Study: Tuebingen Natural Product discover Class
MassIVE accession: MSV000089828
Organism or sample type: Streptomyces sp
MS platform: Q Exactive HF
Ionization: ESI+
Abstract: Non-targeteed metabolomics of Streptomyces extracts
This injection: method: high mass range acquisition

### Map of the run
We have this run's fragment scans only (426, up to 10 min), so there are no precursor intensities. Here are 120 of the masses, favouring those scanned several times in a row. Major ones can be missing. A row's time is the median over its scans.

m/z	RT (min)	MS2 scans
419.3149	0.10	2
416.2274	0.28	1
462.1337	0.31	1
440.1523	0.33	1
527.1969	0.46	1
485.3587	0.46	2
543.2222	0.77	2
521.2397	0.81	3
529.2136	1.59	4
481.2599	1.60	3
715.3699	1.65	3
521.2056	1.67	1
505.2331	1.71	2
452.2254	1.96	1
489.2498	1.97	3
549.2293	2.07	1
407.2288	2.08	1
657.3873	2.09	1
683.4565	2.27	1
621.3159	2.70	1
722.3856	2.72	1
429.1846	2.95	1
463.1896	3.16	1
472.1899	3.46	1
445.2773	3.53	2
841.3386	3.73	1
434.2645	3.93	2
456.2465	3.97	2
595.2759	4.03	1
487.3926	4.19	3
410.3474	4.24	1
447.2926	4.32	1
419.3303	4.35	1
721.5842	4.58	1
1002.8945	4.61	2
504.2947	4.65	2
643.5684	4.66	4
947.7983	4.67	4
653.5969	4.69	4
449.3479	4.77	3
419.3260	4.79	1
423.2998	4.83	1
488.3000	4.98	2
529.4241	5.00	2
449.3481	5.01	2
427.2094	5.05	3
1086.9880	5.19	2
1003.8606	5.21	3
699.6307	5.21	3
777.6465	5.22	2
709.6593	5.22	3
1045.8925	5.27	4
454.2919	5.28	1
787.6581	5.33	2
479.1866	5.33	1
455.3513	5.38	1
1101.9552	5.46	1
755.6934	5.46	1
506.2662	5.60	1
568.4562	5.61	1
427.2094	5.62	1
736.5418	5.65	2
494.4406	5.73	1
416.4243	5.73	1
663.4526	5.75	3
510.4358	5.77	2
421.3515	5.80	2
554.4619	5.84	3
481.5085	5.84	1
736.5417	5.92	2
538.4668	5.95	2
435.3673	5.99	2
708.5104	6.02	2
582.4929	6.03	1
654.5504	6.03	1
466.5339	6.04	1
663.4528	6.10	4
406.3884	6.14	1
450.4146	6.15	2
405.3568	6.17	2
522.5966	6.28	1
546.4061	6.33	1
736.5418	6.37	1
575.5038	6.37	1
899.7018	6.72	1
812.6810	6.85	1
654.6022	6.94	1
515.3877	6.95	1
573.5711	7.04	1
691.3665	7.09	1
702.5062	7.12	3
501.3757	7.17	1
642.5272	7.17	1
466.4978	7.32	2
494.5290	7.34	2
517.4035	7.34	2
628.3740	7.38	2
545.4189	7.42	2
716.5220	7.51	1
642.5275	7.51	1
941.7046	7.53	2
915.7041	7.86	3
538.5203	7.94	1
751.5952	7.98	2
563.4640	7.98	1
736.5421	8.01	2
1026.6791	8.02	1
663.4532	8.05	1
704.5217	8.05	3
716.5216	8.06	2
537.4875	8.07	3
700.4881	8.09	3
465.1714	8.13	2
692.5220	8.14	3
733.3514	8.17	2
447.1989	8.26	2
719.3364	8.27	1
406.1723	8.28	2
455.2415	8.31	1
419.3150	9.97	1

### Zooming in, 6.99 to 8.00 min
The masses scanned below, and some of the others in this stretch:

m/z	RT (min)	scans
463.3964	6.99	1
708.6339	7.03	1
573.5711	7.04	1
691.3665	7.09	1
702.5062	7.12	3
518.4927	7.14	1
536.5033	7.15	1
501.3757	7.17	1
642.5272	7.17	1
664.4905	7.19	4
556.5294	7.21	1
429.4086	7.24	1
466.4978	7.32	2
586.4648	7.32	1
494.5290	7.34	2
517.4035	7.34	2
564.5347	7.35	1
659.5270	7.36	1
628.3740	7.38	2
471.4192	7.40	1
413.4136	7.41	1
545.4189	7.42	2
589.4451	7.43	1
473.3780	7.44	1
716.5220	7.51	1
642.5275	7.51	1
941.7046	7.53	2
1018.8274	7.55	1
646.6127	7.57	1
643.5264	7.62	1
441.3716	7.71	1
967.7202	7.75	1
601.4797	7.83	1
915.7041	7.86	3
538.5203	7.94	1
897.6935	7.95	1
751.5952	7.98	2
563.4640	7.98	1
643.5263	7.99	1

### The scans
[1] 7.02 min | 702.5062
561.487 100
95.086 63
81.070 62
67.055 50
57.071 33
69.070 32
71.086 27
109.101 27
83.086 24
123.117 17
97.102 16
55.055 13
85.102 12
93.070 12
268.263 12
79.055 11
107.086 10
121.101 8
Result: Lipid: PE 33:2 (C38H72NO8P, [M+H]+).
Assigned peaks:
  561.487 = C36H65O4+
  268.263 = C17H34NO+
  123.117 = C9H15+
  121.101 = C9H13+
  109.101 = C8H13+
  107.086 = C8H11+
  97.102 = C7H13+
  95.086 = C7H11+
  93.070 = C7H9+
  85.102 = C6H13+
  83.086 = C6H11+
  81.070 = C6H9+
  79.055 = C6H7+
  71.086 = C5H11+
  69.070 = C5H9+
  67.055 = C5H7+
  57.071 = C4H9+
  55.055 = C4H7+

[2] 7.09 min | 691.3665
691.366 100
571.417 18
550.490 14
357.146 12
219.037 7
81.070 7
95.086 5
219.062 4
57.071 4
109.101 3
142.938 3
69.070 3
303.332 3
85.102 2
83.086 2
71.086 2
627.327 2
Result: By mass alone: 109.101 C8H13+, 95.086 C7H11+, 83.086 C6H11+, 81.070 C6H9+, 69.070 C5H9+.

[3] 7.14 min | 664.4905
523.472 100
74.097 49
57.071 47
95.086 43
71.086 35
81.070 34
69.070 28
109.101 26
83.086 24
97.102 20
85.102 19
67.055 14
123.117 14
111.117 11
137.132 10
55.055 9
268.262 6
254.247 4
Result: Level 3: PE 30:0 | C35H70NO8P | [M+H]+.
Assigned peaks:
  523.472 = C33H63O4+
  254.247 = C16H32NO+
  137.132 = C10H17+
  123.117 = C9H15+
  111.117 = C8H15+
  109.101 = C8H13+
  97.102 = C7H13+
  95.086 = C7H11+
  85.102 = C6H13+
  83.086 = C6H11+
  81.070 = C6H9+
  74.097 = C4H12N+
  71.086 = C5H11+
  69.070 = C5H9+
  67.055 = C5H7+
  57.071 = C4H9+
  55.055 = C4H7+

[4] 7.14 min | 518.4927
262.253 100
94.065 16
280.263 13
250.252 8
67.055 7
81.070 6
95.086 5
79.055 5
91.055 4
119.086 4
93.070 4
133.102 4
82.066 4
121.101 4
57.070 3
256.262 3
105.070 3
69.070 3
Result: A weak lead: Cer 34:2;O2, C34H65NO3, [M+H-H2O]+. Confidence 0.55.
Assigned peaks:
  280.263 = C18H34NO+
  262.253 = C18H32N+
  250.252 = C17H32N+
  133.102 = C10H13+
  119.086 = C9H11+
  95.086 = C7H11+
  94.065 = C6H8N+
  93.070 = C7H9+
  91.055 = C7H7+
  82.066 = C5H8N+
  81.070 = C6H9+
  79.055 = C6H7+
  67.055 = C5H7+

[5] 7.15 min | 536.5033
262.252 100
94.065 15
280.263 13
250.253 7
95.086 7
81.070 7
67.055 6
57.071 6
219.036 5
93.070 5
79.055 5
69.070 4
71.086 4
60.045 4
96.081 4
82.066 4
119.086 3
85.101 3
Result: Ion C34H66NO3+, likely [M+H]+ of C34H65NO3; structure open. Confidence 0.96.
Assigned peaks:
  262.252 = C18H32N+
  250.253 = C17H32N+
  95.086 = C7H11+
  94.065 = C6H8N+
  93.070 = C7H9+
  81.070 = C6H9+
  79.055 = C6H7+
  71.086 = C5H11+
  69.070 = C5H9+
  67.055 = C5H7+
  57.071 = C4H9+

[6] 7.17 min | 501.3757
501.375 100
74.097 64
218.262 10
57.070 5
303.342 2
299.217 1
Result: By mass alone: 74.097 C4H12N+, 57.070 C4H9+.

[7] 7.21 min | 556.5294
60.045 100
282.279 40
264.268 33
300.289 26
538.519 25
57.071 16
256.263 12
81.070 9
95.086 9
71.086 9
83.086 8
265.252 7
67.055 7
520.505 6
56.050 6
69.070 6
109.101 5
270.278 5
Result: Likely the lipid Cer 34:0;O3 (C34H69NO4, [M+H]+). Confidence 0.70.
Assigned peaks:
  538.519 = C34H68NO3+ (loss of H2O)
  300.289 = C18H38NO2+
  265.252 = C18H33O+
  264.268 = C18H34N+
  256.263 = C16H34NO+
  109.101 = C8H13+
  95.086 = C7H11+
  83.086 = C6H11+
  81.070 = C6H9+
  71.086 = C5H11+
  69.070 = C5H9+
  67.055 = C5H7+
  60.045 = C2H6NO+
  57.071 = C4H9+
  56.050 = C3H6N+

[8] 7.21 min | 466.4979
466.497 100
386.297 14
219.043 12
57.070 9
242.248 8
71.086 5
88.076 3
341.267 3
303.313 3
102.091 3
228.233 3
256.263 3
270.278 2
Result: By mass alone: 102.091 C5H12NO+, 88.076 C4H10NO+, 71.086 C5H11+, 57.070 C4H9+.

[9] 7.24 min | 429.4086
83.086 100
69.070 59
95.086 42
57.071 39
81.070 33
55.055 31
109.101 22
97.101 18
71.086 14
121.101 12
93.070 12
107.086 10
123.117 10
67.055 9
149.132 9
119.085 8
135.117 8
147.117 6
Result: Ion C30H53O+, likely [M+H]+ of C30H52O; structure open. Confidence 0.85.
Assigned peaks:
  149.132 = C11H17+
  147.117 = C11H15+
  135.117 = C10H15+
  123.117 = C9H15+
  121.101 = C9H13+
  119.085 = C9H11+
  109.101 = C8H13+
  107.086 = C8H11+
  97.101 = C7H13+
  95.086 = C7H11+
  93.070 = C7H9+
  83.086 = C6H11+
  81.070 = C6H9+
  71.086 = C5H11+
  69.070 = C5H9+
  67.055 = C5H7+
  57.071 = C4H9+
  55.055 = C4H7+

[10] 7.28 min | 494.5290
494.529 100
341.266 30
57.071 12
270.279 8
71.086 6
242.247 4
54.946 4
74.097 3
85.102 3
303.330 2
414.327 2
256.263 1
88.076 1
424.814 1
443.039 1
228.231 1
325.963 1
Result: Ion C33H68NO+, likely [M+H]+ of C33H67NO; structure open.

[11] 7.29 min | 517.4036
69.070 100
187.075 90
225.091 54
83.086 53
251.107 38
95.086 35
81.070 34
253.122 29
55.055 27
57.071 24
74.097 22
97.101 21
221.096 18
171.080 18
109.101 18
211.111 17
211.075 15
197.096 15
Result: By mass alone: 109.101 C8H13+, 97.101 C7H13+, 95.086 C7H11+, 83.086 C6H11+, 81.070 C6H9+, 74.097 C4H12N+.

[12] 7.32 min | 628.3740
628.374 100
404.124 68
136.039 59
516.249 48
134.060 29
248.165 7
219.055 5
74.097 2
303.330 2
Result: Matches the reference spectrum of Bemotrizinol. Formula C38H49N3O5, ion [M+H]+, structure CCCCC(CC)COc1ccc(-c2nc(-c3ccc(OC)cc3)nc(-c3ccc(OCC(CC)CCCC)cc3O)n2)c(O)c1. Belongs to Phenol ethers.
Assigned peaks:
  628.374 = C38H50N3O5+ (precursor)
  516.249 = C30H34N3O5+
  404.124 = C22H18N3O5+
  248.165 = C15H22NO2+
  136.039 = C7H6NO2+
  134.060 = C8H8NO+

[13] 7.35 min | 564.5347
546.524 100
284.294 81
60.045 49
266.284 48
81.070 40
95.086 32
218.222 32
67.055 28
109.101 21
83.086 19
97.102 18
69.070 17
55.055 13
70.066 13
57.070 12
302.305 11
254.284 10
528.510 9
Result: A weak lead: Cer 36:2;O2, C36H69NO3, [M+H]+. Confidence 0.61.
Assigned peaks:
  546.524 = C36H68NO2+ (loss of H2O)
  284.294 = C18H38NO+
  266.284 = C18H36N+
  254.284 = C17H36N+
  109.101 = C8H13+
  97.102 = C7H13+
  95.086 = C7H11+
  83.086 = C6H11+
  81.070 = C6H9+
  70.066 = C4H8N+
  69.070 = C5H9+
  67.055 = C5H7+
  60.045 = C2H6NO+
  57.070 = C4H9+
  55.055 = C4H7+

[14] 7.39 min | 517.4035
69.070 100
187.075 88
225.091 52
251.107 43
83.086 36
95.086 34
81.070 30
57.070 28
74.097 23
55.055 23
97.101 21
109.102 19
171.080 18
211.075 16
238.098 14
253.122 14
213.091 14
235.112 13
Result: By mass alone: 171.080 C12H11O+, 109.102 C8H13+, 97.101 C7H13+, 95.086 C7H11+, 83.086 C6H11+.

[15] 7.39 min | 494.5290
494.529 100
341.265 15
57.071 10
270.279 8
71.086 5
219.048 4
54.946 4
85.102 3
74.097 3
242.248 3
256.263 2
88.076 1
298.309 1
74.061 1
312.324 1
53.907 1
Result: Ion C33H68NO+, likely [M+H]+ of C33H67NO; structure open. Confidence 0.90.
Assigned peaks:
  494.529 = C33H68NO+ (precursor)
  270.279 = C17H36NO+
  256.263 = C16H34NO+
  242.248 = C15H32NO+
  88.076 = C4H10NO+
  85.102 = C6H13+
  74.097 = C4H12N+
  74.061 = C3H8NO+
  71.086 = C5H11+
  57.071 = C4H9+

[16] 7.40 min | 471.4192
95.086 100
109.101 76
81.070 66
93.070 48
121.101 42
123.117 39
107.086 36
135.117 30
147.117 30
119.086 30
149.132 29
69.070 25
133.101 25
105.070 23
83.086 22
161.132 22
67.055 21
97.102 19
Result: Ion C32H55O2+, likely [M+H]+ of C32H54O2; structure open. Confidence 0.79. Class: Prenol lipids.
Assigned peaks:
  161.132 = C12H17+
  149.132 = C11H17+
  147.117 = C11H15+
  135.117 = C10H15+
  133.101 = C10H13+
  123.117 = C9H15+
  121.101 = C9H13+
  119.086 = C9H11+
  109.101 = C8H13+
  107.086 = C8H11+
  105.070 = C8H9+
  97.102 = C7H13+
  95.086 = C7H11+
  93.070 = C7H9+
  83.086 = C6H11+
  81.070 = C6H9+
  69.070 = C5H9+
  67.055 = C5H7+

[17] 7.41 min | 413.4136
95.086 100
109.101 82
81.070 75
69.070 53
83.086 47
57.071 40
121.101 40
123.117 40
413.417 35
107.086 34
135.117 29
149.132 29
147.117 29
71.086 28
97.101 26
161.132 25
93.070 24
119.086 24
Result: Ion formula probably C30H53+. Confidence 0.59.
Assigned peaks:
  413.417 = C30H53+ (precursor)
  161.132 = C12H17+
  149.132 = C11H17+
  147.117 = C11H15+
  135.117 = C10H15+
  123.117 = C9H15+
  121.101 = C9H13+
  119.086 = C9H11+
  109.101 = C8H13+
  107.086 = C8H11+
  97.101 = C7H13+
  95.086 = C7H11+
  93.070 = C7H9+
  83.086 = C6H11+
  81.070 = C6H9+
  71.086 = C5H11+
  69.070 = C5H9+
  57.071 = C4H9+

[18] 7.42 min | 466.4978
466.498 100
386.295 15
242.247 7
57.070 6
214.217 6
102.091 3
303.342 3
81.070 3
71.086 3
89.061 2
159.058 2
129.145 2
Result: Ion formula probably C31H64NO+.

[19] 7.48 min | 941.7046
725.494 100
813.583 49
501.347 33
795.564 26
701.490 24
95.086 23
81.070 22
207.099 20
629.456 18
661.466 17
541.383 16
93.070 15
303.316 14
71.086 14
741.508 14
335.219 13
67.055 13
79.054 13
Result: By mass alone: 95.086 C7H11+, 93.070 C7H9+, 81.070 C6H9+, 79.054 C6H7+, 71.086 C5H11+.

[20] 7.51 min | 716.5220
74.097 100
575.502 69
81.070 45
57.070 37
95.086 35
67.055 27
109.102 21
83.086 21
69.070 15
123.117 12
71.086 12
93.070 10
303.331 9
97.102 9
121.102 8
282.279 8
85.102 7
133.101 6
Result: PE 34:2, C39H74NO8P, [M+H]+; phosphatidylethanolamine by its class-specific fragments.
Assigned peaks:
  282.279 = C18H36NO+
  133.101 = C10H13+
  123.117 = C9H15+
  121.102 = C9H13+
  109.102 = C8H13+
  97.102 = C7H13+
  95.086 = C7H11+
  93.070 = C7H9+
  85.102 = C6H13+
  83.086 = C6H11+
  81.070 = C6H9+
  74.097 = C4H12N+
  71.086 = C5H11+
  69.070 = C5H9+
  67.055 = C5H7+
  57.070 = C4H9+

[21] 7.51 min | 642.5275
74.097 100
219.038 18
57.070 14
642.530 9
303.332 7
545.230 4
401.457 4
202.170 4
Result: By mass alone: 74.097 C4H12N+, 57.070 C4H9+.

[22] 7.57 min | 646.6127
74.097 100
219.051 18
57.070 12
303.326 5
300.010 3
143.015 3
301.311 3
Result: Ion formula probably C42H80NO3+. Confidence 0.81.
Assigned peaks:
  57.070 = C4H9+

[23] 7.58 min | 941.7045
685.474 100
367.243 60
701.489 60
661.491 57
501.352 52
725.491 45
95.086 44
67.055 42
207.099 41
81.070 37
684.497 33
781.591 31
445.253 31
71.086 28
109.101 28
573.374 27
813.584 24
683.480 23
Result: By mass alone: 109.101 C8H13+, 95.086 C7H11+, 81.070 C6H9+, 71.086 C5H11+, 67.055 C5H7+.

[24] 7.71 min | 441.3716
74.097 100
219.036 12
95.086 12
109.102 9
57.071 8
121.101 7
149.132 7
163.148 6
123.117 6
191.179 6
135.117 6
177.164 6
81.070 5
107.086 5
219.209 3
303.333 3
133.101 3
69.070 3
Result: Ion formula probably C30H49O2+. This spectrum alone may not be enough to confirm it. Much of the strong signal is not assigned to this ion.

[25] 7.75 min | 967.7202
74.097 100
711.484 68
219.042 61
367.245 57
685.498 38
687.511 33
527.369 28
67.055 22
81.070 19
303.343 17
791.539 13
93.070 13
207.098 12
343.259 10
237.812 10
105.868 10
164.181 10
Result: By mass alone: 93.070 C7H9+, 81.070 C6H9+, 74.097 C4H12N+, 67.055 C5H7+.

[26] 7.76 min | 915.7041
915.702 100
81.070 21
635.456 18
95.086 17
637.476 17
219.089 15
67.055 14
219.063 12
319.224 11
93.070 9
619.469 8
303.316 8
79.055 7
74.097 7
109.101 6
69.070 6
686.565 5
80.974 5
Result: Ion C57H96NaO7+, likely [M+Na]+ of C57H96O7; structure open. This scan alone may not settle the call. Confidence 0.75.
Assigned peaks:
  915.702 = C57H96NaO7+ (precursor)
  686.565 = C47H74O3+•
  219.063 = C10H12NaO4+
  109.101 = C8H13+
  95.086 = C7H11+
  93.070 = C7H9+
  81.070 = C6H9+
  79.055 = C6H7+
  69.070 = C5H9+
  67.055 = C5H7+

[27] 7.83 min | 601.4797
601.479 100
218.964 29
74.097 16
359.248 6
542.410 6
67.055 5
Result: By mass alone: 74.097 C4H12N+, 67.055 C5H7+.

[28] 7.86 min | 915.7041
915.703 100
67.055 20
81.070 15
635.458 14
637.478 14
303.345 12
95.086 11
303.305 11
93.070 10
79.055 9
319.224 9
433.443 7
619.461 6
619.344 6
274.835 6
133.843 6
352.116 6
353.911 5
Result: Ion C57H96NaO7+, likely [M+Na]+ of C57H96O7; structure open. This scan alone may not settle the call. Confidence 0.76.
Assigned peaks:
  915.703 = C57H96NaO7+ (precursor)
  319.224 = C18H32NaO3+
  303.305 = C22H39+
  95.086 = C7H11+
  93.070 = C7H9+
  81.070 = C6H9+
  79.055 = C6H7+
  67.055 = C5H7+

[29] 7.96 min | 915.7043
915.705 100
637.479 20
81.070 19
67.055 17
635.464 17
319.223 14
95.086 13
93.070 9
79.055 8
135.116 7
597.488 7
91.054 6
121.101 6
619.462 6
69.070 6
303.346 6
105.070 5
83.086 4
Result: Ion formula probably C57H96NaO7+. Confidence 0.81.
Assigned peaks:
  915.705 = C57H96NaO7+ (precursor)
  635.464 = C39H64NaO5+
  597.488 = C39H65O4+
  135.116 = C10H15+
  121.101 = C9H13+
  105.070 = C8H9+
  95.086 = C7H11+
  93.070 = C7H9+
  91.054 = C7H7+
  83.086 = C6H11+
  81.070 = C6H9+
  79.055 = C6H7+
  69.070 = C5H9+
  67.055 = C5H7+

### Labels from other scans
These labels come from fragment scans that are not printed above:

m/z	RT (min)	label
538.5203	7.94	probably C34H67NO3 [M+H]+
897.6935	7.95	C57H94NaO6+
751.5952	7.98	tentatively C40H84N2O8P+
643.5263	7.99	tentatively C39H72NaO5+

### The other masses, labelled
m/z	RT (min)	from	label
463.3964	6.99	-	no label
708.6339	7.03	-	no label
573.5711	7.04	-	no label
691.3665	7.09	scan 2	no label
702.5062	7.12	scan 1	PE 33:2, C38H72NO8P [M+H]+
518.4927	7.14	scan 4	tentatively Cer 34:2;O2, C34H65NO3 [M+H-H2O]+
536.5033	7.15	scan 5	probably C34H65NO3 [M+H]+
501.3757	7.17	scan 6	no label
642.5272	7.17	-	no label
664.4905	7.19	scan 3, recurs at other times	PE 30:0, C35H70NO8P [M+H]+ (perhaps background, or a peak's tail)
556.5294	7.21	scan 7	likely Cer 34:0;O3, C34H69NO4 [M+H]+
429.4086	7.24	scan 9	probably C30H52O [M+H]+
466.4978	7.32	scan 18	tentatively C31H64NO+
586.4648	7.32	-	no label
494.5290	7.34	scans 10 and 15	probably C33H67NO [M+H]+
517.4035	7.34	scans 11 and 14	no label
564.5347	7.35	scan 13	tentatively Cer 36:2;O2, C36H69NO3 [M+H]+
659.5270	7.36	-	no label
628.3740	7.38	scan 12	putatively Bemotrizinol, C38H49N3O5 [M+H]+, usually a lab contaminant
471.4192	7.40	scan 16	probably C32H54O2 [M+H]+
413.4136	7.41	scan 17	tentatively C30H53+
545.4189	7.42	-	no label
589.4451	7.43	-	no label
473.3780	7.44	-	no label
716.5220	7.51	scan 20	PE 34:2, C39H74NO8P [M+H]+
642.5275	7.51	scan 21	no label
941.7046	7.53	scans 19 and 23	no label
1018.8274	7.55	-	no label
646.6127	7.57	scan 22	tentatively C42H80NO3+
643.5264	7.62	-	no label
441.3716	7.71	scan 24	tentatively C30H49O2+ (the spectrum may be mixed)
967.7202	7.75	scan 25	no label
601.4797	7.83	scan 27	no label
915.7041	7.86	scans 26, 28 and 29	probably C57H96O7 [M+Na]+
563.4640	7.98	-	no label